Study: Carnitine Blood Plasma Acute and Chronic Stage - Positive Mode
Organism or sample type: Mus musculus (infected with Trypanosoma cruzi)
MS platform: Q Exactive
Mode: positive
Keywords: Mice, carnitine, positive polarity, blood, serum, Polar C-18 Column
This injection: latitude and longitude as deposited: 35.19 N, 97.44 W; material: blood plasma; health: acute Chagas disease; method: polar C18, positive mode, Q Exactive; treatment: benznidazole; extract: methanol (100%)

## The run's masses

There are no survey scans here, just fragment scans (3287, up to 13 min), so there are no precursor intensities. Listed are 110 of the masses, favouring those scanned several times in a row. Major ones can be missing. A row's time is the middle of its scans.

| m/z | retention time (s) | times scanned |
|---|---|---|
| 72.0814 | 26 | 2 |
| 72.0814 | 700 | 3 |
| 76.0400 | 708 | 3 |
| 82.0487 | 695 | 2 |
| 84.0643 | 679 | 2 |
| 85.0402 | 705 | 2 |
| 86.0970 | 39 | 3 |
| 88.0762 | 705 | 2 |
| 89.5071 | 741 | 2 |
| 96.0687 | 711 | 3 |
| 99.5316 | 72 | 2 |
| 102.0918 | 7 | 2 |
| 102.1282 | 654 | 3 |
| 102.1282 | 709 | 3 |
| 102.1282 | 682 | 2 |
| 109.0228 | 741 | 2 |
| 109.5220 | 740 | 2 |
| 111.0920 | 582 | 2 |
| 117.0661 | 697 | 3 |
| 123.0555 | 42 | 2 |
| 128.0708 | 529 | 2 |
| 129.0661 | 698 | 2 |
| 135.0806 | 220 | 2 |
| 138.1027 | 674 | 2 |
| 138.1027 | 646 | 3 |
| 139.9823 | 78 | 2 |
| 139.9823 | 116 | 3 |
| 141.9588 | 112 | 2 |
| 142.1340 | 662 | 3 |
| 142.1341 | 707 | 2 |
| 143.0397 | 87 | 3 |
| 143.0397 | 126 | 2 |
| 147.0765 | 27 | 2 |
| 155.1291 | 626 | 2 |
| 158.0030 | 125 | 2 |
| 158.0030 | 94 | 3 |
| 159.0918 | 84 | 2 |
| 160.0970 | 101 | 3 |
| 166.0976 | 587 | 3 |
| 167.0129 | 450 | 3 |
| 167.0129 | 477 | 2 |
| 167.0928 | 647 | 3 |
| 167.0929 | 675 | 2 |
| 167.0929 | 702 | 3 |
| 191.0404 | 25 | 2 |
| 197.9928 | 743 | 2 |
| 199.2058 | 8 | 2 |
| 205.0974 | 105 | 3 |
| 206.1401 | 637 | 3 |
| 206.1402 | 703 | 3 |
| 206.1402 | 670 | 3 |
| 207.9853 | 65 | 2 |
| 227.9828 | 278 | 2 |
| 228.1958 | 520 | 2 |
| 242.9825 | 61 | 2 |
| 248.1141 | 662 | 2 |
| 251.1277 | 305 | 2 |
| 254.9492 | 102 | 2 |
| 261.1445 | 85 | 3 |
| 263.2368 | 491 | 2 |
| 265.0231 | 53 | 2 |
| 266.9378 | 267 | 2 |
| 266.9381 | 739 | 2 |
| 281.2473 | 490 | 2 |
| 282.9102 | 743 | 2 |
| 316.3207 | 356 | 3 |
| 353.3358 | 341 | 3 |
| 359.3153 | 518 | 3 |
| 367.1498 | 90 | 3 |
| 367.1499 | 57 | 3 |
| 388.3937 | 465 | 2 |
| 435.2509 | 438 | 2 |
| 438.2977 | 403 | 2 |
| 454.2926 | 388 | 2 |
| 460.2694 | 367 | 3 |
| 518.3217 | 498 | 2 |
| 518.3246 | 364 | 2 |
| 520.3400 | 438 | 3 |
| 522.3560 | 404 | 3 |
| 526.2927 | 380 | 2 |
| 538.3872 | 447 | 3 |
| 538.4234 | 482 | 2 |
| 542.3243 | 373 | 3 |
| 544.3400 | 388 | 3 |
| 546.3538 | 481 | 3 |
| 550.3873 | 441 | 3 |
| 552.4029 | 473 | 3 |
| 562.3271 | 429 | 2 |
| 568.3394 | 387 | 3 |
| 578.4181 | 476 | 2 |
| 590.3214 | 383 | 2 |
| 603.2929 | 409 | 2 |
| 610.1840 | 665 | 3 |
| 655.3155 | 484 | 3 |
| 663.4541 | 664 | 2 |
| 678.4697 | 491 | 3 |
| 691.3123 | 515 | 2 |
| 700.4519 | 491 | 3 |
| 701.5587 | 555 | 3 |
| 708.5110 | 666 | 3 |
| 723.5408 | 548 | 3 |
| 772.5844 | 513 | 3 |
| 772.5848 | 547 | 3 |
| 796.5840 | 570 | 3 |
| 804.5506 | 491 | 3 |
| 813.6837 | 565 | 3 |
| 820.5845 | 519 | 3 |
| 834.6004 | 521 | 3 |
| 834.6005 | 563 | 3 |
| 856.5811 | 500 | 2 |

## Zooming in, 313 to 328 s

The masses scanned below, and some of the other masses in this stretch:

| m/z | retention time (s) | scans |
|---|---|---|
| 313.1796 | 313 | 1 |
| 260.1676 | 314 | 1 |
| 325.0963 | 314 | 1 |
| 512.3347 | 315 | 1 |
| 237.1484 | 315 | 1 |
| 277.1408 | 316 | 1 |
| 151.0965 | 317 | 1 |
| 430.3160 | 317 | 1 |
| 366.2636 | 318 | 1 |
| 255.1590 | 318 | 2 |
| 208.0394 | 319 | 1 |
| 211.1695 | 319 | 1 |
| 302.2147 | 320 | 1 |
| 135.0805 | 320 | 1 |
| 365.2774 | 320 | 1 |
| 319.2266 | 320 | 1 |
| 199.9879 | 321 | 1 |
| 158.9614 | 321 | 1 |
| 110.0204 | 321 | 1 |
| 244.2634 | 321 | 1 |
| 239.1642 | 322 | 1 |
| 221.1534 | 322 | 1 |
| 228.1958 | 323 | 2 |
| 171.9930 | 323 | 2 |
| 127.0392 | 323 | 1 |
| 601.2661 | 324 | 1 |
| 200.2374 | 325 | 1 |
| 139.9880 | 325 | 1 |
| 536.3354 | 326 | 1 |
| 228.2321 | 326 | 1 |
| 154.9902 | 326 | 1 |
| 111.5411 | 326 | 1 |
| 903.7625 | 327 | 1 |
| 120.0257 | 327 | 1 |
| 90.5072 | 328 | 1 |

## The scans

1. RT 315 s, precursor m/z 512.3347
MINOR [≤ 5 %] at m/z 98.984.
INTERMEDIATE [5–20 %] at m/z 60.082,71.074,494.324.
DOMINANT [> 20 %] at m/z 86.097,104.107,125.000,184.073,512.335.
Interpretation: Tentatively the lipid LPC 16:0;O (C24H50NO8P, [M+H]+).
Peaks: 512.335 C24H51NO8P+ (precursor); 494.324 C24H49NO7P+; 184.073 C5H15NO4P+; 125.000 C2H6O4P+; 104.107 C5H14NO+; 86.097 C5H12N+; 60.082 C3H10N+

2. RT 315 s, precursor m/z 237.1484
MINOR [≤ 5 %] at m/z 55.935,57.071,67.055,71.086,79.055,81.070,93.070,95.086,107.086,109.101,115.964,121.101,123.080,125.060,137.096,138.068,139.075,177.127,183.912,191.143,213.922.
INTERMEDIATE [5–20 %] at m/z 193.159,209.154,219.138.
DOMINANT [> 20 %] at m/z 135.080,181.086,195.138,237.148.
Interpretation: The ion is C14H21O3+.
Peaks: 237.148 C14H21O3+ (precursor); 219.138 C14H19O2+; 209.154 C13H21O2+; 195.138 C12H19O2+; 193.159 C13H21O+; 191.143 C13H19O+; 181.086 C10H13O3+; 177.127 C12H17O+; 139.075 C8H11O2+; 137.096 C9H13O+; 135.080 C9H11O+; 125.060 C7H9O2+; 123.080 C8H11O+; 121.101 C9H13+; 109.101 C8H13+; 107.086 C8H11+; 95.086 C7H11+; 93.070 C7H9+; 81.070 C6H9+; 79.055 C6H7+; 71.086 C5H11+; 67.055 C5H7+; 57.071 C4H9+

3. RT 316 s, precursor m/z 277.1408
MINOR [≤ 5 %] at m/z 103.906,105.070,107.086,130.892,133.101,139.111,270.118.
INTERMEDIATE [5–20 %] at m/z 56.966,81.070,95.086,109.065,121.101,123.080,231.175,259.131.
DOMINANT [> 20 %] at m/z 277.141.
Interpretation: Best ion formula, uncertain: C14H22NaO4+.
Peaks: 277.141 C14H22NaO4+ (precursor); 259.131 C14H20NaO3+; 133.101 C10H13+; 123.080 C8H11O+; 121.101 C9H13+; 109.065 C7H9O+; 107.086 C8H11+; 105.070 C8H9+; 95.086 C7H11+; 81.070 C6H9+

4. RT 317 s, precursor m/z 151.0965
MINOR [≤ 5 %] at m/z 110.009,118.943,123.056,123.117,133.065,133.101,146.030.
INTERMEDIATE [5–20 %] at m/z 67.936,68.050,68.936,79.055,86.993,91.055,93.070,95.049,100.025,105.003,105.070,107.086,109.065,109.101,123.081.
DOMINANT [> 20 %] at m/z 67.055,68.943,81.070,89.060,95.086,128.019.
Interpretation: [M+H]+ of C6H14O4, probably Triethylene glycol, OCCOCCOCCO.

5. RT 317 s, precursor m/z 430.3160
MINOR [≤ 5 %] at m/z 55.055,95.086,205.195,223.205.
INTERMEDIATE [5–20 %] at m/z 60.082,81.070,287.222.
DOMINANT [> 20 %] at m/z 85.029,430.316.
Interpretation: Fragments are those of a acylcarnitine. Mass fits CAR 16:1;O2, C23H43NO6, as [M+H]+. Only the carbons, unsaturation and extra oxygens of the chain are known.
Peaks: 430.316 C23H44NO6+ (precursor); 287.222 C16H31O4+; 85.029 C4H5O2+; 81.070 C6H9+; 60.082 C3H10N+

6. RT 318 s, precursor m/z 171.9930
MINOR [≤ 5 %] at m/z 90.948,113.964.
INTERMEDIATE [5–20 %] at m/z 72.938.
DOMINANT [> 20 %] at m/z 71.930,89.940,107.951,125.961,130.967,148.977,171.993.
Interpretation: Likely inorganic or metal-containing ion.

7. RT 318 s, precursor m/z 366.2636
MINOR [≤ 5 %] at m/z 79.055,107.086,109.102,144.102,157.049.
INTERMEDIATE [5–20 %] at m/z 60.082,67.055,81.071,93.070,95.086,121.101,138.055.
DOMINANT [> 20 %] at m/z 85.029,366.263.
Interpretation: Tentatively the lipid CAR 14:3 (C21H35NO4, [M+H]+).
Peaks: 366.263 C21H36NO4+ (precursor); 157.049 C7H9O4+; 144.102 C7H14NO2+; 138.055 C7H8NO2+; 121.101 C9H13+; 95.086 C7H11+; 93.070 C7H9+; 85.029 C4H5O2+; 81.071 C6H9+; 79.055 C6H7+; 67.055 C5H7+; 60.082 C3H10N+

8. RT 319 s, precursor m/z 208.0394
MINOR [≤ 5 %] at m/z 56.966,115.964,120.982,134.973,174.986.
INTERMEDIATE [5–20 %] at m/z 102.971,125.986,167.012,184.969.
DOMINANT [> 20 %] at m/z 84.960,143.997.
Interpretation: Probably not a sample metabolite as such: calcium adduct ion, CaC7H10N3O2+.

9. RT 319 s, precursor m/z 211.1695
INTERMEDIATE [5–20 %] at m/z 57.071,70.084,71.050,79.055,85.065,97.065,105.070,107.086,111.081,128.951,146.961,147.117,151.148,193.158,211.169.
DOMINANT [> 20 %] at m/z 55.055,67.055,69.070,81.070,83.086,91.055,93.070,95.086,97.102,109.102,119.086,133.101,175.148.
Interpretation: Probably FA 13:1;O, C13H24O3, as [M+H-H2O]+.
Peaks: 211.169 C13H23O2+ (precursor); 193.158 C13H21O+; 175.148 C13H19+; 151.148 C11H19+; 147.117 C11H15+; 133.101 C10H13+; 111.081 C7H11O+; 109.102 C8H13+; 107.086 C8H11+; 105.070 C8H9+; 97.102 C7H13+; 97.065 C6H9O+; 95.086 C7H11+; 93.070 C7H9+; 91.055 C7H7+; 85.065 C5H9O+; 83.086 C6H11+; 81.070 C6H9+; 79.055 C6H7+; 71.050 C4H7O+; 69.070 C5H9+; 67.055 C5H7+; 57.071 C4H9+; 55.055 C4H7+

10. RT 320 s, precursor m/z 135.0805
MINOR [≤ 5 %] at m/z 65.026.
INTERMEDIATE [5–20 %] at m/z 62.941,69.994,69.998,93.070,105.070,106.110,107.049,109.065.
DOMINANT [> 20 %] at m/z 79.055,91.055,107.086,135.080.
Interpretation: Likely formula C9H10O ([M+H]+, ion C9H11O+).
Peaks: 135.080 C9H11O+ (precursor); 109.065 C7H9O+; 107.086 C8H11+; 107.049 C7H7O+; 105.070 C8H9+; 93.070 C7H9+; 91.055 C7H7+; 79.055 C6H7+
Candidates for C9H10O [M+H]+, with the chance of each: 15% 3,4-Dimethylbenzaldehyde, Cc1ccc(C=O)cc1C; 7% 2,4-Dimethylbenzaldehyde, Cc1ccc(C=O)c(C)c1; 4% 3,5-Dimethylbenzaldehyde, Cc1cc(C)cc(C=O)c1; 74% not listed

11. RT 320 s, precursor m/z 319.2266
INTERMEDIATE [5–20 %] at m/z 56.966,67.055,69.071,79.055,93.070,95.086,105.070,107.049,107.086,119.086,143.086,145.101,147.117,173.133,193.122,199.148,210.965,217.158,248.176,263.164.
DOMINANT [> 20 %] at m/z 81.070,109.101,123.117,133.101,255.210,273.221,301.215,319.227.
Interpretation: Likely formula C20H30O3 ([M+H]+, ion C20H31O3+). Class: Prenol lipids.
Peaks: 319.227 C20H31O3+ (precursor); 273.221 C19H29O+; 263.164 C16H23O3+; 217.158 C15H21O+; 199.148 C15H19+; 173.133 C13H17+; 147.117 C11H15+; 145.101 C11H13+; 143.086 C11H11+; 133.101 C10H13+; 123.117 C9H15+; 119.086 C9H11+; 109.101 C8H13+; 107.086 C8H11+; 107.049 C7H7O+; 105.070 C8H9+; 95.086 C7H11+; 93.070 C7H9+; 81.070 C6H9+; 79.055 C6H7+; 69.071 C5H9+; 67.055 C5H7+
Candidates, with the chance of each: 12% Isosteviol, CC12CCC3C(CCC4C(C)(C(=O)O)CCCC34C)(CC1=O)C2 as [M+H]+; 9% Steviol, C=C1CC23CCC4C(C)(C(=O)O)CCCC4(C)C2CCC1(O)C3 as [M+H]+; 7% C=C1CCC2C(C)(C(=O)O)CCCC2(C)C1CCC(=CCO)CO as [M+H-H2O]+; 5% CC(C)C1=CC2(O)CCC3C(C)(C)CCCC34C(=O)OC24CC1 as [M+H]+; 67% not listed

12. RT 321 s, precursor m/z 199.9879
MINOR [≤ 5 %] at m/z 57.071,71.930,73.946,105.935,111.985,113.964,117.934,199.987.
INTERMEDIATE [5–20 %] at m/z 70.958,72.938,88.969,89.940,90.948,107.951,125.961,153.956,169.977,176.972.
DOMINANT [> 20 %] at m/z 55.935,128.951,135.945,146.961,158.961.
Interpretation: Likely inorganic or metal-containing ion.

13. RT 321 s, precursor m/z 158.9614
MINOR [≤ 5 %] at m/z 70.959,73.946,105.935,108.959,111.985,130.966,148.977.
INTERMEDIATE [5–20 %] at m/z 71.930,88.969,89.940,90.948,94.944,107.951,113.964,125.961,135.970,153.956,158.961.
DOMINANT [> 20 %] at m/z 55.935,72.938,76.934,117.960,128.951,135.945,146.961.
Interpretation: Likely salt cluster ion.

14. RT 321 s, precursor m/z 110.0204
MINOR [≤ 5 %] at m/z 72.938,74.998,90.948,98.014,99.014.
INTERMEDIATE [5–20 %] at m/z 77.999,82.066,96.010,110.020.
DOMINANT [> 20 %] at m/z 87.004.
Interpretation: Likely inorganic or metal-containing ion. This scan alone may not settle the call.

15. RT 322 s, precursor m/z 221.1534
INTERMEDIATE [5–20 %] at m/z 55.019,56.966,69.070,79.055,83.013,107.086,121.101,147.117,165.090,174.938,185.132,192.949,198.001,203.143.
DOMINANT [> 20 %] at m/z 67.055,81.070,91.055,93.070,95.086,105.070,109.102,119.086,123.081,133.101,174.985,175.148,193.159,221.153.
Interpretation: The ion is C14H21O2+.
Peaks: 221.153 C14H21O2+ (precursor); 203.143 C14H19O+; 193.159 C13H21O+; 185.132 C14H17+; 175.148 C13H19+; 147.117 C11H15+; 133.101 C10H13+; 123.081 C8H11O+; 121.101 C9H13+; 119.086 C9H11+; 109.102 C8H13+; 107.086 C8H11+; 105.070 C8H9+; 95.086 C7H11+; 93.070 C7H9+; 91.055 C7H7+; 83.013 C4H3O2+; 81.070 C6H9+; 79.055 C6H7+; 69.070 C5H9+; 67.055 C5H7+; 55.019 C3H3O+

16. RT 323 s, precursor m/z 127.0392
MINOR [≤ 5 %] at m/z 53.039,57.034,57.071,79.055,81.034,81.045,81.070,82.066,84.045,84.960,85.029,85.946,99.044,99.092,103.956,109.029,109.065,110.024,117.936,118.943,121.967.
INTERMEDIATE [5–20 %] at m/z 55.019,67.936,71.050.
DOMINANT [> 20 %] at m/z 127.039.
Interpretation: The ion is C6H7O3+.
Peaks: 127.039 C6H7O3+ (precursor); 109.029 C6H5O2+; 99.044 C5H7O2+; 85.029 C4H5O2+; 81.034 C5H5O+; 71.050 C4H7O+; 57.034 C3H5O+; 55.019 C3H3O+; 53.039 C4H5+

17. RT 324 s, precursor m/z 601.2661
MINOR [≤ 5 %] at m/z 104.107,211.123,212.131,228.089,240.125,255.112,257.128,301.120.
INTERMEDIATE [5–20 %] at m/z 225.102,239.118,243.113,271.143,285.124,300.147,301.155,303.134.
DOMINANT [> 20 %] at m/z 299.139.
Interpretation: The ion is C33H37N4O7+.
Peaks: 303.134 C16H19N2O4+; 301.155 C17H21N2O3+; 299.139 C14H21NO6+•; 285.124 C16H17N2O3+; 243.113 C14H15N2O2+; 239.118 C15H15N2O+; 225.102 C14H13N2O+

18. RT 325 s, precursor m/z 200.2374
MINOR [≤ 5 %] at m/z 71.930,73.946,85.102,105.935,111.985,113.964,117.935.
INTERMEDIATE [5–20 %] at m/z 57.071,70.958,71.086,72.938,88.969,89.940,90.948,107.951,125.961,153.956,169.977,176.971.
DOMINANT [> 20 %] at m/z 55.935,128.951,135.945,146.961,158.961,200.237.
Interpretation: The ion is C13H30N+. This scan alone may not settle the call. Some main peaks are unassigned, so the spectrum may be mixed.

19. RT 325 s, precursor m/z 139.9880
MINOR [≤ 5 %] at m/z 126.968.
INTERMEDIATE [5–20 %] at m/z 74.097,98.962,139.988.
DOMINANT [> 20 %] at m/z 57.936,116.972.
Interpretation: Likely inorganic or metal-containing ion. This scan alone may not settle the call.

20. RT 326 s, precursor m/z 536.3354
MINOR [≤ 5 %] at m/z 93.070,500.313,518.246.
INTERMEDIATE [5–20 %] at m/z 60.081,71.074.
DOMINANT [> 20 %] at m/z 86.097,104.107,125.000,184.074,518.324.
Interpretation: Tentatively the lipid LPC 18:2;O (C26H50NO8P, [M+H]+).
Peaks: 518.324 C26H49NO7P+; 184.074 C5H15NO4P+; 125.000 C2H6O4P+; 104.107 C5H14NO+; 86.097 C5H12N+; 60.081 C3H10N+

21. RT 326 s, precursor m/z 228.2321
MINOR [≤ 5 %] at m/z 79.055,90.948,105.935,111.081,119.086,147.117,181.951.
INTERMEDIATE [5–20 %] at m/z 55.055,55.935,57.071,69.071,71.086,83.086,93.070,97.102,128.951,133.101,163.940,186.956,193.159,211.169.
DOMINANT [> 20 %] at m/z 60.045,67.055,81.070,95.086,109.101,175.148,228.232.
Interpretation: Likely formula C14H29NO ([M+H]+, ion C14H30NO+).
Peaks: 228.232 C14H30NO+ (precursor); 111.081 C7H11O+; 109.101 C8H13+; 97.102 C7H13+; 95.086 C7H11+; 93.070 C7H9+; 83.086 C6H11+; 81.070 C6H9+; 79.055 C6H7+; 71.086 C5H11+; 69.071 C5H9+; 67.055 C5H7+; 60.045 C2H6NO+; 57.071 C4H9+; 55.055 C4H7+
Candidates for C14H29NO [M+H]+, with the chance of each: 14% Tetradecanamide, CCCCCCCCCCCCCC(N)=O; 7% N-dodecylacetamide, CCCCCCCCCCCCNC(C)=O; 79% not listed

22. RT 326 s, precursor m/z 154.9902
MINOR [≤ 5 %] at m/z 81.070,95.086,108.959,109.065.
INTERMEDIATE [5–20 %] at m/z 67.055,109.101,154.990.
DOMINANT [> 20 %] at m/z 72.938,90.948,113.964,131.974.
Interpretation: Likely inorganic or metal-containing ion.

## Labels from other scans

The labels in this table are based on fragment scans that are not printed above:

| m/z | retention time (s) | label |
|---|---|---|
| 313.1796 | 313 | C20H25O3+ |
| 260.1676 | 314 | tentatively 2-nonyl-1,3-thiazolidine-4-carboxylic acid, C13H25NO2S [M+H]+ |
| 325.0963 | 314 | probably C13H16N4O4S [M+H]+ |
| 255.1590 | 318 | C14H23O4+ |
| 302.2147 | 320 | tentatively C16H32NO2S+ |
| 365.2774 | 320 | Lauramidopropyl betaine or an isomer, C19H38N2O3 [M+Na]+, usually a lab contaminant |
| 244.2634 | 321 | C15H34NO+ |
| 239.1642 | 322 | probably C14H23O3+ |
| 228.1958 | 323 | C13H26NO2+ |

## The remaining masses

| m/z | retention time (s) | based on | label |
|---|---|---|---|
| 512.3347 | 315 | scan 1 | tentatively LPC 16:0;O, C24H50NO8P [M+H]+ |
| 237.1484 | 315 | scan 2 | C14H21O3+ |
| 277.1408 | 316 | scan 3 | tentatively C14H22NaO4+ |
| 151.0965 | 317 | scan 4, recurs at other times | likely Triethylene glycol, C6H14O4 [M+H]+, usually a lab contaminant (perhaps background, or a peak's tail) |
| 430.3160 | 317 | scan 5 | CAR 16:1;O2, C23H43NO6 [M+H]+ |
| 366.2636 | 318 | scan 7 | tentatively CAR 14:3, C21H35NO4 [M+H]+ |
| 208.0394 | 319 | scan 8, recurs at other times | probably a calcium adduct ion (perhaps background, or a peak's tail) |
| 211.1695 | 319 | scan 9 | likely FA 13:1;O, C13H24O3 [M+H-H2O]+ |
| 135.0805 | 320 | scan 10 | probably C9H10O [M+H]+ |
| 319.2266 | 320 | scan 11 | probably C20H30O3 [M+H]+ |
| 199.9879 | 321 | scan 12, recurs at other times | probably an inorganic or metal-containing ion (perhaps background, or a peak's tail) |
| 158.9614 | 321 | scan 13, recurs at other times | probably a salt cluster ion (perhaps background, or a peak's tail) |
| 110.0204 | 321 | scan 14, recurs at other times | probably an inorganic or metal-containing ion (perhaps background, or a peak's tail) |
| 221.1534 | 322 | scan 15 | C14H21O2+ |
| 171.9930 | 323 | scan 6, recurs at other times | probably an inorganic or metal-containing ion (perhaps background, or a peak's tail) |
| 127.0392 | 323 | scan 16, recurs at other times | C6H7O3+ (perhaps background, or a peak's tail) |
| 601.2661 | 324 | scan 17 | C33H37N4O7+ |
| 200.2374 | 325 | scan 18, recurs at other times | probably C13H30N+ (the spectrum may be mixed) (perhaps background, or a peak's tail) |
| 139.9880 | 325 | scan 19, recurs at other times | probably an inorganic or metal-containing ion (perhaps background, or a peak's tail) |
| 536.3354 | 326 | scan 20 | tentatively LPC 18:2;O, C26H50NO8P [M+H]+ |
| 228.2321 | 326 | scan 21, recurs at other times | probably C14H29NO [M+H]+ (perhaps background, or a peak's tail) |
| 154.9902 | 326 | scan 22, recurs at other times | probably an inorganic or metal-containing ion (perhaps background, or a peak's tail) |
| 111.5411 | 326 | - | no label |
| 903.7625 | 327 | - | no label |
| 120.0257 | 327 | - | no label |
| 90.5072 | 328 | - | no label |